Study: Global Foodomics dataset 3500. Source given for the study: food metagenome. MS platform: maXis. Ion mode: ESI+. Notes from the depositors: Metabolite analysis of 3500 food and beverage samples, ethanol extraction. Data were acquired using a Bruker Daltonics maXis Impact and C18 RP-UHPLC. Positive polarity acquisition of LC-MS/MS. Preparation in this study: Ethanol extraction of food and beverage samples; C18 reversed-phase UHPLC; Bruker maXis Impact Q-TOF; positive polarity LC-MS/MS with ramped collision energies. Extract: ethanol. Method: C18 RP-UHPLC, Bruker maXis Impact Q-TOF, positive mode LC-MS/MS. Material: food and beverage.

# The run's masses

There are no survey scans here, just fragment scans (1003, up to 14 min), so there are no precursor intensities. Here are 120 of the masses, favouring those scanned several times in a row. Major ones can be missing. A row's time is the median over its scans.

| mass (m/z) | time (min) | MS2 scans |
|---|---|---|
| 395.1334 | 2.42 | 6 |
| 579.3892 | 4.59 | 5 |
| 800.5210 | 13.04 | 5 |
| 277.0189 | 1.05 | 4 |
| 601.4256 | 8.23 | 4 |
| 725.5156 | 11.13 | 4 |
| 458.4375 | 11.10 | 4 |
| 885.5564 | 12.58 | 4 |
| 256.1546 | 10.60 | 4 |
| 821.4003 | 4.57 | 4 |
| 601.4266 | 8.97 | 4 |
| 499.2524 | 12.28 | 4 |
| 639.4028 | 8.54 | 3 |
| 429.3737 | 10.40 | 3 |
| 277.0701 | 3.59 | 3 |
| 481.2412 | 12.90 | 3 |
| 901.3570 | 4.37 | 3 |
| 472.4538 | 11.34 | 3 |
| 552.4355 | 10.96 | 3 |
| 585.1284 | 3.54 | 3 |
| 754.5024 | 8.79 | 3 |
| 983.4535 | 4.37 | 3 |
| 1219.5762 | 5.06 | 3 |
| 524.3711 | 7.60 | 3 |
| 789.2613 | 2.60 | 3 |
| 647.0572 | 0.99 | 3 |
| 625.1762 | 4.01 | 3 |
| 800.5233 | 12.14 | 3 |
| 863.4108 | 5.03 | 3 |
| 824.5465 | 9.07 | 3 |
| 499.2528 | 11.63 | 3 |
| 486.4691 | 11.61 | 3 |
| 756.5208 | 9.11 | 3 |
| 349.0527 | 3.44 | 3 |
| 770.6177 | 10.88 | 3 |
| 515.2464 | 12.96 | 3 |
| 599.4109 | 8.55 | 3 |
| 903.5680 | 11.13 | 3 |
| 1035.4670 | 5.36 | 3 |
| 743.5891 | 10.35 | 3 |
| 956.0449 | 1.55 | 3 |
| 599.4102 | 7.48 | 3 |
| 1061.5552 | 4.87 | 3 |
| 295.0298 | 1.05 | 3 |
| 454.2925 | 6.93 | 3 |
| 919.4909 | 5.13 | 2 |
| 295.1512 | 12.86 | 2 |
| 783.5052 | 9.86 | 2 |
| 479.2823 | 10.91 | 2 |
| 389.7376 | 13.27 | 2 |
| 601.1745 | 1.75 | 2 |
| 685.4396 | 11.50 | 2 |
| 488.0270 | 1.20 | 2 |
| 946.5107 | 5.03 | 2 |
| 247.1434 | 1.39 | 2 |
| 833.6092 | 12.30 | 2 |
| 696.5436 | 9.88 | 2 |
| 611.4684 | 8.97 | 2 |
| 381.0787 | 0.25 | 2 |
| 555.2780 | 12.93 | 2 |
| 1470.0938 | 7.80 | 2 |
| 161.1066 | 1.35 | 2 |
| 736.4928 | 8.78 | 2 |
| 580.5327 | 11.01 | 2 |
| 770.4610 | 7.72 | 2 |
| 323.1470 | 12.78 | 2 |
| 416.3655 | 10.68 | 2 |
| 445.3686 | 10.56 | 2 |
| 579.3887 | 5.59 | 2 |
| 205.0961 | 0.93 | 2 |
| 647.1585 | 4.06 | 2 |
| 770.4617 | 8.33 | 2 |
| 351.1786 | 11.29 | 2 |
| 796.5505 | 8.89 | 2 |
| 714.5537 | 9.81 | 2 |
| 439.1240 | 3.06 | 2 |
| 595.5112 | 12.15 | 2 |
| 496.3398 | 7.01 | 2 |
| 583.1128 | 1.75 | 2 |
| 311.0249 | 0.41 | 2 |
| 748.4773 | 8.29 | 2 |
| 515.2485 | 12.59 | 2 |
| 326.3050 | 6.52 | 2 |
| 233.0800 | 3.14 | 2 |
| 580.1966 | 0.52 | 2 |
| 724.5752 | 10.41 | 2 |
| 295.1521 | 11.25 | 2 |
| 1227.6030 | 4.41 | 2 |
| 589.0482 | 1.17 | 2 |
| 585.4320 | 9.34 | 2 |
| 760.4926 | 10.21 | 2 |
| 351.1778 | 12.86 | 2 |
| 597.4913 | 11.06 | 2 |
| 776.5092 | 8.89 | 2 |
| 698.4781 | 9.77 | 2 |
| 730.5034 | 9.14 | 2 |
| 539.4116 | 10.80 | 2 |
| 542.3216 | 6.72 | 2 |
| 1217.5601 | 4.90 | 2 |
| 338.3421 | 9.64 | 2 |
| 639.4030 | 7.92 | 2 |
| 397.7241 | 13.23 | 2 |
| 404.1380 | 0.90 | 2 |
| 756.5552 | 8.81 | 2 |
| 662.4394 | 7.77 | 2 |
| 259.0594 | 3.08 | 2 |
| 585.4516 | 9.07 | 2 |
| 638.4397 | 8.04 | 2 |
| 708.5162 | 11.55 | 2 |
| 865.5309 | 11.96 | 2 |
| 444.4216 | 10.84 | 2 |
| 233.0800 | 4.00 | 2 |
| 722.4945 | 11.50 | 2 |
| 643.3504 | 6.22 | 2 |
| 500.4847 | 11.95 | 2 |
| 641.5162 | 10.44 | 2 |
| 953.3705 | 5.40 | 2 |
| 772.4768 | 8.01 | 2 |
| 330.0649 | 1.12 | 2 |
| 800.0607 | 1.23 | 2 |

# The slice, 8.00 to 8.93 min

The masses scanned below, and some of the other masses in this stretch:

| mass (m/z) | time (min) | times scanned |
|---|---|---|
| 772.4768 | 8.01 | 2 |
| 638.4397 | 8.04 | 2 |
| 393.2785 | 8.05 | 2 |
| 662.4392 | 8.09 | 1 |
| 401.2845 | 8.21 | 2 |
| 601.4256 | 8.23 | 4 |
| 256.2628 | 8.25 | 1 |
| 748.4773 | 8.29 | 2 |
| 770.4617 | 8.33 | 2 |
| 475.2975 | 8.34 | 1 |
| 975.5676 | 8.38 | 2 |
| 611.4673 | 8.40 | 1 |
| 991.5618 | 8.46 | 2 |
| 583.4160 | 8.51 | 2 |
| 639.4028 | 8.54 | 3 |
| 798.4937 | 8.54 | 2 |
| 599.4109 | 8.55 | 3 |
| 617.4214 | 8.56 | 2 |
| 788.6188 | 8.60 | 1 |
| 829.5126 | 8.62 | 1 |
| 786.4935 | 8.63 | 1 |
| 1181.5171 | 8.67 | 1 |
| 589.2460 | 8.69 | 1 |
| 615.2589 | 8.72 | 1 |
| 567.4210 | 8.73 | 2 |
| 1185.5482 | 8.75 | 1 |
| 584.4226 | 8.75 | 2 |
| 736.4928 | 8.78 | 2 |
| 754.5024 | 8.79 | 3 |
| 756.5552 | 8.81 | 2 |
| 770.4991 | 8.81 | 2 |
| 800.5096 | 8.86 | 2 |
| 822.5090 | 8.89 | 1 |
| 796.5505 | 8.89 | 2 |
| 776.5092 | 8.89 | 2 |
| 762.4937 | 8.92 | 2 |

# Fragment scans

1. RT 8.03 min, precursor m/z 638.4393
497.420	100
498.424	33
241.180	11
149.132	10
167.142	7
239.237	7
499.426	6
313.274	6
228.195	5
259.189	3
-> Ion formula C32H65NO9P+; adduct and structure open. Confidence 1.00.
Annotated peaks: 497.420 C30H57O5+; 313.274 C19H37O3+; 241.180 C14H25O3+; 239.237 C16H31O+; 228.195 C13H26NO2+; 167.142 C11H19O+; 149.132 C11H17+

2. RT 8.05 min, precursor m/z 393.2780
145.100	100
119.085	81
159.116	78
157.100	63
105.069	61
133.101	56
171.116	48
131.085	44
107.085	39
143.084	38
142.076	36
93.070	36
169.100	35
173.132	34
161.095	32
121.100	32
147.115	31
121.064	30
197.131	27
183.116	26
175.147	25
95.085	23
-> Ion C27H37O2+, likely [M+H]+ of C27H36O2; structure open. Confidence 0.74.
Ranked candidates for C27H36O2 [M+H]+: 0.37 3-hydroxy-10'-apo-alpha-carotenal, CC(C=CC=O)=CC=CC=C(C)C=CC=C(C)C=CC1C(C)=CC(O)CC1(C)C; 0.63 other
Annotated peaks: 197.131 C15H17+; 183.116 C14H15+; 175.147 C13H19+; 173.132 C13H17+; 171.116 C13H15+; 169.100 C13H13+; 161.095 C11H13O+; 159.116 C12H15+; 157.100 C12H13+; 147.115 C11H15+; 145.100 C11H13+; 143.084 C11H11+; 133.101 C10H13+; 131.085 C10H11+; 121.100 C9H13+; 121.064 C8H9O+; 119.085 C9H11+; 107.085 C8H11+; 105.069 C8H9+; 95.085 C7H11+; 93.070 C7H9+

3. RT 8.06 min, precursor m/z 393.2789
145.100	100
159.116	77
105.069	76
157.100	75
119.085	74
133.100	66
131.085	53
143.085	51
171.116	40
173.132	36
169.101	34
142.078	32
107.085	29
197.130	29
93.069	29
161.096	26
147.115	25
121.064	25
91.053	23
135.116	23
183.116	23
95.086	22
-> Best ion formula, uncertain: C27H37O2+. This scan alone may not settle the call. Confidence 0.89.
Ranked candidates for C27H36O2 [M+H]+: 0.30 3-hydroxy-10'-apo-alpha-carotenal, CC(C=CC=O)=CC=CC=C(C)C=CC=C(C)C=CC1C(C)=CC(O)CC1(C)C; 0.70 other
Annotated peaks: 197.130 C15H17+; 183.116 C14H15+; 173.132 C13H17+; 171.116 C13H15+; 169.101 C13H13+; 161.096 C11H13O+; 159.116 C12H15+; 157.100 C12H13+; 147.115 C11H15+; 145.100 C11H13+; 143.085 C11H11+; 135.116 C10H15+; 133.100 C10H13+; 131.085 C10H11+; 121.064 C8H9O+; 119.085 C9H11+; 107.085 C8H11+; 105.069 C8H9+; 95.086 C7H11+; 93.069 C7H9+; 91.053 C7H7+

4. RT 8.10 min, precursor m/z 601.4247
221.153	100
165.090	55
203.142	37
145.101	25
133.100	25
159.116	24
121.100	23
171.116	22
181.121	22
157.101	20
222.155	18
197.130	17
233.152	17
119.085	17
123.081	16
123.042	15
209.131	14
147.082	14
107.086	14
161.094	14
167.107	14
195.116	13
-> Ion formula C40H57O4+; adduct and structure open. Confidence 1.00.
Annotated peaks: 233.152 C15H21O2+; 221.153 C14H21O2+; 209.131 C16H17+; 203.142 C14H19O+; 197.130 C15H17+; 195.116 C15H15+; 181.121 C11H17O2+; 171.116 C13H15+; 167.107 C10H15O2+; 165.090 C10H13O2+; 161.094 C11H13O+; 159.116 C12H15+; 157.101 C12H13+; 145.101 C11H13+; 133.100 C10H13+; 123.081 C8H11O+; 121.100 C9H13+; 119.085 C9H11+; 107.086 C8H11+

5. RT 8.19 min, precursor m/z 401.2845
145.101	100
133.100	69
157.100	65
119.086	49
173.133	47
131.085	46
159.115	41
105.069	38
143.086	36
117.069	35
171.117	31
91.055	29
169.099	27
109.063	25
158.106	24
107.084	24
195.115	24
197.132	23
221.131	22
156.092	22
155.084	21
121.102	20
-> Best ion formula, uncertain: C21H41N2O3S+. This scan alone may not settle the call. Confidence 0.74.
Ranked candidates for C21H40N2O3S [M+H]+: 0.12 CCCCCCCCCCCCCCCC1NC(C(=O)NCC(=O)O)CS1 (in silico); 0.88 other
Annotated peaks: 221.131 C9H21N2O2S+; 197.132 C15H17+; 173.133 C13H17+; 171.117 C13H15+; 169.099 C13H13+; 159.115 C12H15+; 157.100 C12H13+; 155.084 C12H11+; 145.101 C11H13+; 143.086 C11H11+; 133.100 C10H13+; 131.085 C10H11+; 121.102 C9H13+; 119.086 C9H11+; 117.069 C9H9+; 109.063 C7H9O+; 107.084 C8H11+; 105.069 C8H9+; 91.055 C7H7+

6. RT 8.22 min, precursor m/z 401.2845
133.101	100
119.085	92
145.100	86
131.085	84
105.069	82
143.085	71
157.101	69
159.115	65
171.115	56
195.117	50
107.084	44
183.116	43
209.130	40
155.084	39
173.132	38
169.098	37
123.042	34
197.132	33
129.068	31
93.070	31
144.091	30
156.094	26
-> Ion C21H41N2O3S+, likely [M+H]+ of C21H40N2O3S; structure open. This scan alone may not settle the call. Confidence 0.71.
Ranked candidates for C21H40N2O3S [M+H]+: 0.13 CCCCCCCCCCCCCCCC1NC(C(=O)NCC(=O)O)CS1 (in silico); 0.87 other
Annotated peaks: 197.132 C15H17+; 183.116 C14H15+; 173.132 C13H17+; 171.115 C13H15+; 157.101 C12H13+; 155.084 C12H11+; 145.100 C11H13+; 143.085 C11H11+; 133.101 C10H13+; 131.085 C10H11+; 129.068 C10H9+; 123.042 C7H7O2+; 119.085 C9H11+; 107.084 C8H11+; 105.069 C8H9+; 93.070 C7H9+

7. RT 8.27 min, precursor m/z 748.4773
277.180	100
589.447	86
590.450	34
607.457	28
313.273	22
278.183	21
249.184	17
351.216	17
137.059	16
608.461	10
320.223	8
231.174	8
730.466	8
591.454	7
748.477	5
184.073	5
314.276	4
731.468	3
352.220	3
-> Best ion formula, uncertain: C38H71NO11P+. Confidence 0.59.
Annotated peaks: 748.477 precursor; 730.466 C38H69NO10P+; 607.457 C36H63O7+; 589.447 C36H61O6+; 351.216 C20H31O5+; 320.223 C19H30NO3+; 313.273 C19H37O3+; 277.180 C17H25O3+; 249.184 C16H25O2+; 231.174 C16H23O+; 184.073 C5H15NO4P+; 137.059 C8H9O2+

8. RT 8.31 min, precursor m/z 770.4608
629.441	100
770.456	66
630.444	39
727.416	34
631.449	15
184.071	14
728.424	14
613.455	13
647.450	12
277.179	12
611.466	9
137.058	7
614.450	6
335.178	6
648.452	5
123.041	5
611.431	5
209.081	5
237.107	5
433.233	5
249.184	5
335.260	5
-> Best ion formula, uncertain: C38H70NNaO11P+. Another ion of the same compound would help confirm this. Confidence 0.60.
Annotated peaks: 770.456 precursor; 727.416 C36H65NaO11P+; 237.107 C11H18NaO4+; 209.081 C11H13O4+; 123.041 C5H8NaO2+

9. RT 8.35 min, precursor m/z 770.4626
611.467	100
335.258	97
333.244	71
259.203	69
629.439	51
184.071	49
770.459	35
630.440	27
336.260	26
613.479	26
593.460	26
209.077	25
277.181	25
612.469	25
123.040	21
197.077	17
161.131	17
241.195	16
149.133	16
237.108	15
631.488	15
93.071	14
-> Neutral losses: C2H8NO4P to 629.439. Small ions: 149.133 C11H17+, 93.071 C7H9+. Formula: undetermined. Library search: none.

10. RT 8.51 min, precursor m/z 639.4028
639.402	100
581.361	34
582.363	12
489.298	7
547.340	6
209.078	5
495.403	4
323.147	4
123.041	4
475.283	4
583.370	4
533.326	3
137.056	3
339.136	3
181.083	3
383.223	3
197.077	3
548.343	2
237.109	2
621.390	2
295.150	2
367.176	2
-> Best ion formula, uncertain: C40H56NaO5+. Another ion of the same compound would help confirm this.

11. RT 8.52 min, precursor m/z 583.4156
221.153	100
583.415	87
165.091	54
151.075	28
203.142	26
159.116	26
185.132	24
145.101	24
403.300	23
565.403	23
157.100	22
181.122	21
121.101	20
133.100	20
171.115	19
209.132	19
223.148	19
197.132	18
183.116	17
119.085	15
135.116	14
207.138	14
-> Ion C40H55O3+, likely [M+H]+ of C40H54O3; structure open. Confidence 0.78.
Annotated peaks: 583.415 precursor; 565.403 C40H53O2+; 403.300 C29H39O+; 223.148 C17H19+; 221.153 C14H21O2+; 209.132 C16H17+; 207.138 C13H19O2+; 203.142 C14H19O+; 197.132 C15H17+; 185.132 C14H17+; 183.116 C14H15+; 181.122 C11H17O2+; 171.115 C13H15+; 165.091 C10H13O2+; 159.116 C12H15+; 157.100 C12H13+; 151.075 C9H11O2+; 145.101 C11H13+; 135.116 C10H15+; 133.100 C10H13+; 121.101 C9H13+; 119.085 C9H11+

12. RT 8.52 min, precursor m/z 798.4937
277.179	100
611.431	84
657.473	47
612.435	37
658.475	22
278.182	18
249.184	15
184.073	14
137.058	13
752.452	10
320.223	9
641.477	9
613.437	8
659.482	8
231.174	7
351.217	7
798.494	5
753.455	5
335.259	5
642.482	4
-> Neutral losses: C2H6O to 752.452, C2H8NO4P to 657.473. Formula: undetermined. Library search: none.

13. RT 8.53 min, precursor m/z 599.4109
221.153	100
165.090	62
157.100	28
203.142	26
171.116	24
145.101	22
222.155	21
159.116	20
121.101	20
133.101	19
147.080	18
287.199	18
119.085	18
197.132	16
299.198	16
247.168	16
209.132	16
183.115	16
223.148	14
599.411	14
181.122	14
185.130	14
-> Best ion formula, uncertain: C40H55O4+. Confidence 0.81.
Annotated peaks: 599.411 precursor; 299.198 C20H27O2+; 287.199 C19H27O2+; 247.168 C16H23O2+; 223.148 C17H19+; 221.153 C14H21O2+; 209.132 C16H17+; 203.142 C14H19O+; 197.132 C15H17+; 183.115 C14H15+; 181.122 C11H17O2+; 171.116 C13H15+; 165.090 C10H13O2+; 159.116 C12H15+; 157.100 C12H13+; 147.080 C10H11O+; 145.101 C11H13+; 133.101 C10H13+; 121.101 C9H13+; 119.085 C9H11+

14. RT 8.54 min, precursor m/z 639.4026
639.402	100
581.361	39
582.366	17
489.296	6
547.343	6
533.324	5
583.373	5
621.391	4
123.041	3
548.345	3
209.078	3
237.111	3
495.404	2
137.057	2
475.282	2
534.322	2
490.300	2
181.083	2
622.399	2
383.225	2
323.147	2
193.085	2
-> Ion C40H56NaO5+, likely [M+Na]+ of C40H56O5; structure open. Another ion of the same compound would help confirm this. Confidence 0.72.
Annotated peaks: 639.402 precursor; 621.391 C40H54NaO4+; 209.078 C9H14NaO4+; 181.083 C8H14NaO3+; 137.057 C6H10NaO2+; 123.041 C5H8NaO2+

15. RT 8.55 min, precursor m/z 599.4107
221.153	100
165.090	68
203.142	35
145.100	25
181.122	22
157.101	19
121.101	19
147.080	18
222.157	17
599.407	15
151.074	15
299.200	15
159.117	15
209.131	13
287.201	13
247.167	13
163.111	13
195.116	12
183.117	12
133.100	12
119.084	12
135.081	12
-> Best ion formula, uncertain: C40H55O4+. Confidence 0.81.
Annotated peaks: 599.407 precursor; 299.200 C20H27O2+; 287.201 C19H27O2+; 247.167 C16H23O2+; 221.153 C14H21O2+; 209.131 C16H17+; 203.142 C14H19O+; 195.116 C15H15+; 183.117 C14H15+; 181.122 C11H17O2+; 165.090 C10H13O2+; 163.111 C11H15O+; 159.117 C12H15+; 157.101 C12H13+; 151.074 C9H11O2+; 147.080 C10H11O+; 145.100 C11H13+; 135.081 C9H11O+; 133.100 C10H13+; 121.101 C9H13+; 119.084 C9H11+

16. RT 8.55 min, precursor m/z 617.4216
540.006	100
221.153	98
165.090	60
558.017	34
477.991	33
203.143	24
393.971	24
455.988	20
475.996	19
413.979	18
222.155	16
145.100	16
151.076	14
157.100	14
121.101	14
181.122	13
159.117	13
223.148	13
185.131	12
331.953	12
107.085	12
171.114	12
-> Elutes with scan 14, and the two masses fit one molecule, C40H56O5, as [M+Na]+ there and [M+H]+ here. That would make the ion C40H57O5+.
Annotated peaks: 223.148 C17H19+; 221.153 C14H21O2+; 203.143 C14H19O+; 185.131 C14H17+; 181.122 C11H17O2+; 165.090 C10H13O2+; 159.117 C12H15+; 157.100 C12H13+; 151.076 C9H11O2+; 145.100 C11H13+; 121.101 C9H13+; 107.085 C8H11+

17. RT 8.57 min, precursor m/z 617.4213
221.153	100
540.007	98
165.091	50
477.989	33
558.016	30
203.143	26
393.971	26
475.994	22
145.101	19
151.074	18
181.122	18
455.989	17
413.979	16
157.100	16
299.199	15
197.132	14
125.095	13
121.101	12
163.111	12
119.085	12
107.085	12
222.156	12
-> Comes out with scan 14, and the two masses fit one molecule, C40H56O5, as [M+Na]+ there and [M+H]+ here. So this ion is probably C40H57O5+.
Annotated peaks: 299.199 C20H27O2+; 221.153 C14H21O2+; 203.143 C14H19O+; 197.132 C15H17+; 181.122 C11H17O2+; 165.091 C10H13O2+; 163.111 C11H15O+; 157.100 C12H13+; 151.074 C9H11O2+; 145.101 C11H13+; 125.095 C8H13O+; 121.101 C9H13+; 119.085 C9H11+; 107.085 C8H11+

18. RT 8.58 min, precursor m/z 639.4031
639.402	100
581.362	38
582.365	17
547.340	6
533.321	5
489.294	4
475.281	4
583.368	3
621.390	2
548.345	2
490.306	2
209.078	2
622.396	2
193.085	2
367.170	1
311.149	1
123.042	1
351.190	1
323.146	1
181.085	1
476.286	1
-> Best ion formula, uncertain: C40H56NaO5+. Another ion of the same compound would help confirm this.

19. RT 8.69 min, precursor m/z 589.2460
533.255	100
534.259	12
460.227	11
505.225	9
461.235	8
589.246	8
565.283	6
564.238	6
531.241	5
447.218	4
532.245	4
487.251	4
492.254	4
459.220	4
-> Tentative formulas, best first: C27H41O14+ 0.19; C22H41N2O16+ 0.10. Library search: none.

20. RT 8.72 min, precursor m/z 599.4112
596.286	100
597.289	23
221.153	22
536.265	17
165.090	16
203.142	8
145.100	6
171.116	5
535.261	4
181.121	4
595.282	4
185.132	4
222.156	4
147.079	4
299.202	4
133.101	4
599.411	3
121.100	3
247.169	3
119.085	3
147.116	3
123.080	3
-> Best ion formula, uncertain: C40H55O4+. This scan alone may not settle the call. Much of the strong signal is not assigned to this ion.

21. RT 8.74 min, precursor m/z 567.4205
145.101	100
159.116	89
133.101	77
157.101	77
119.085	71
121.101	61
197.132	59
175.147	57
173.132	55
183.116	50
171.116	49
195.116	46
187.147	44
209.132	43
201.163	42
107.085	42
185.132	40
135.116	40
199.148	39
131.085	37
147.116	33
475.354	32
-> Ion C40H55O2+, likely [M+H]+ of C40H54O2; structure open. Confidence 0.85.
Annotated peaks: 475.354 C33H47O2+; 209.132 C16H17+; 201.163 C15H21+; 199.148 C15H19+; 197.132 C15H17+; 195.116 C15H15+; 187.147 C14H19+; 185.132 C14H17+; 183.116 C14H15+; 175.147 C13H19+; 173.132 C13H17+; 171.116 C13H15+; 159.116 C12H15+; 157.101 C12H13+; 147.116 C11H15+; 145.101 C11H13+; 135.116 C10H15+; 133.101 C10H13+; 131.085 C10H11+; 121.101 C9H13+; 119.085 C9H11+; 107.085 C8H11+

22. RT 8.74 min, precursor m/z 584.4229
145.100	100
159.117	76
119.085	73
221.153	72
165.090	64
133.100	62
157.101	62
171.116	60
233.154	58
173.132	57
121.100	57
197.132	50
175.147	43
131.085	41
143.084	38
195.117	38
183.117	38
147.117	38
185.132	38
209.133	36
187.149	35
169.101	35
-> Small ions: 173.132 C13H17+, 159.117 C12H15+, 157.101 C12H13+, 147.117 C11H15+, 119.085 C9H11+. Formula: undetermined. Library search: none.

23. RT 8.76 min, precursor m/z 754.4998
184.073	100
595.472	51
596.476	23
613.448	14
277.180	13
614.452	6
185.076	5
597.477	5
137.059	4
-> Ion formula C41H73NO9P+; adduct and structure open. Confidence 0.92. Likely class: Glycerophospholipids.
Annotated peaks: 277.180 C17H25O3+; 184.073 C5H15NO4P+

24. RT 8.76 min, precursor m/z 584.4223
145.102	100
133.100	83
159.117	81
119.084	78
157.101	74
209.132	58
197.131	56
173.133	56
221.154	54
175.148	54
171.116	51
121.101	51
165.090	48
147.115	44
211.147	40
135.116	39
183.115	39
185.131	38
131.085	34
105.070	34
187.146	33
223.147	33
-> Small ions: 159.117 C12H15+, 157.101 C12H13+, 145.102 C11H13+, 121.101 C9H13+, 105.070 C8H9+. Formula: undetermined. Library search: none.

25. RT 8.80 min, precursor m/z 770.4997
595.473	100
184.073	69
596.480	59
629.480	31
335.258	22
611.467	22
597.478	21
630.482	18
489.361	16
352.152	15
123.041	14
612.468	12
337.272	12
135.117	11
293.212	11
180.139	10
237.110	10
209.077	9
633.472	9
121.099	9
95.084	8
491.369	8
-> Best ion formula, uncertain: C41H73NO10P+. Confidence 0.86.
Annotated peaks: 633.472 C38H65O7+; 630.482 C35H69NO6P+; 629.480 C39H65O6+; 596.480 C35H67NO4P+; 491.369 C30H51O5+; 337.272 C21H37O3+; 335.258 C21H35O3+; 237.110 C13H17O4+; 184.073 C5H15NO4P+; 180.139 C11H18NO+; 135.117 C10H15+; 121.099 C9H13+; 95.084 C7H11+

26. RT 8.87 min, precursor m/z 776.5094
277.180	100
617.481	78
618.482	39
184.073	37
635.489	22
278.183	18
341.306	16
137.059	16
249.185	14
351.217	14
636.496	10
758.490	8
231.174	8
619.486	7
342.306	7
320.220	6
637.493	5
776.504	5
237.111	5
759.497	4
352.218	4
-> Best ion formula, uncertain: C40H75NO11P+. Confidence 0.79.
Annotated peaks: 776.504 precursor; 758.490 C40H73NO10P+; 635.489 C38H67O7+; 617.481 C38H65O6+; 351.217 C20H31O5+; 341.306 C21H41O3+; 320.220 C19H30NO3+; 277.180 C17H25O3+; 249.185 C16H25O2+; 237.111 C13H17O4+; 231.174 C16H23O+; 184.073 C5H15NO4P+; 137.059 C8H9O2+

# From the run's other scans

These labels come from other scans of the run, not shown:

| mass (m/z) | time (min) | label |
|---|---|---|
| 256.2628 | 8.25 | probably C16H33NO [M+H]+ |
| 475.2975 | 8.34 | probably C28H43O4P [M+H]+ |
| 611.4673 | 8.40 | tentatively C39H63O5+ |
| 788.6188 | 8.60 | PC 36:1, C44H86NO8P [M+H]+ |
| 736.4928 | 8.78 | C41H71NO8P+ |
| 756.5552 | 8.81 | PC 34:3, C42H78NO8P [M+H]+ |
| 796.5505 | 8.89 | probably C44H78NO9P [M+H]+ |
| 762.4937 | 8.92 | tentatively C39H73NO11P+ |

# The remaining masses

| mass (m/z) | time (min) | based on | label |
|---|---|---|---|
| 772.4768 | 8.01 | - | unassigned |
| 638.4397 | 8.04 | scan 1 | C32H65NO9P+ |
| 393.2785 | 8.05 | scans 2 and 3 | probably C27H36O2 [M+H]+ |
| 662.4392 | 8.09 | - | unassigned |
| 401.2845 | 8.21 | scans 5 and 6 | probably C21H40N2O3S [M+H]+ |
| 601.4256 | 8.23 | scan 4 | C40H57O4+ |
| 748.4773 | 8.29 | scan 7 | tentatively C38H71NO11P+ |
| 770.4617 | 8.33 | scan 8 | tentatively C38H70NNaO11P+ |
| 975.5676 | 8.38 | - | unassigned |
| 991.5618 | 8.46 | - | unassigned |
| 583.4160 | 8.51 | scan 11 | probably C40H54O3 [M+H]+ |
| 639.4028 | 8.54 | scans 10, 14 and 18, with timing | probably [M+Na]+ of the molecule that gives 617.4214 (C40H56O5) |
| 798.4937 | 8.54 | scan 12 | unassigned |
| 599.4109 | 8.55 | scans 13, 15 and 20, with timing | probably [M+H-H2O]+ of the molecule that gives 617.4214 (C40H56O5) |
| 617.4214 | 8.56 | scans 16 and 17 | probably C40H56O5 [M+H]+ |
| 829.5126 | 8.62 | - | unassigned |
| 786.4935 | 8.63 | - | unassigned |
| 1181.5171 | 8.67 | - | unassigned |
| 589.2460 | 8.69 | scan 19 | unassigned |
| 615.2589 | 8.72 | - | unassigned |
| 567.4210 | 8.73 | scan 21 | probably C40H54O2 [M+H]+ |
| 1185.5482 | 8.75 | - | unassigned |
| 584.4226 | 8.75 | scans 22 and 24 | unassigned |
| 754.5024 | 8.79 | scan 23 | C41H73NO9P+ |
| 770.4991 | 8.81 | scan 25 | tentatively C41H73NO10P+ |
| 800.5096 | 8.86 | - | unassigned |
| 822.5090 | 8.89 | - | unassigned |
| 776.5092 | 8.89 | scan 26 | tentatively C40H75NO11P+ |

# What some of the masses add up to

- At 8.56 min, 3 masses probably come from one molecule, C40H56O5: 617.4214 [M+H]+, 639.4028 [M+Na]+ and 599.4109 [M+H-H2O]+.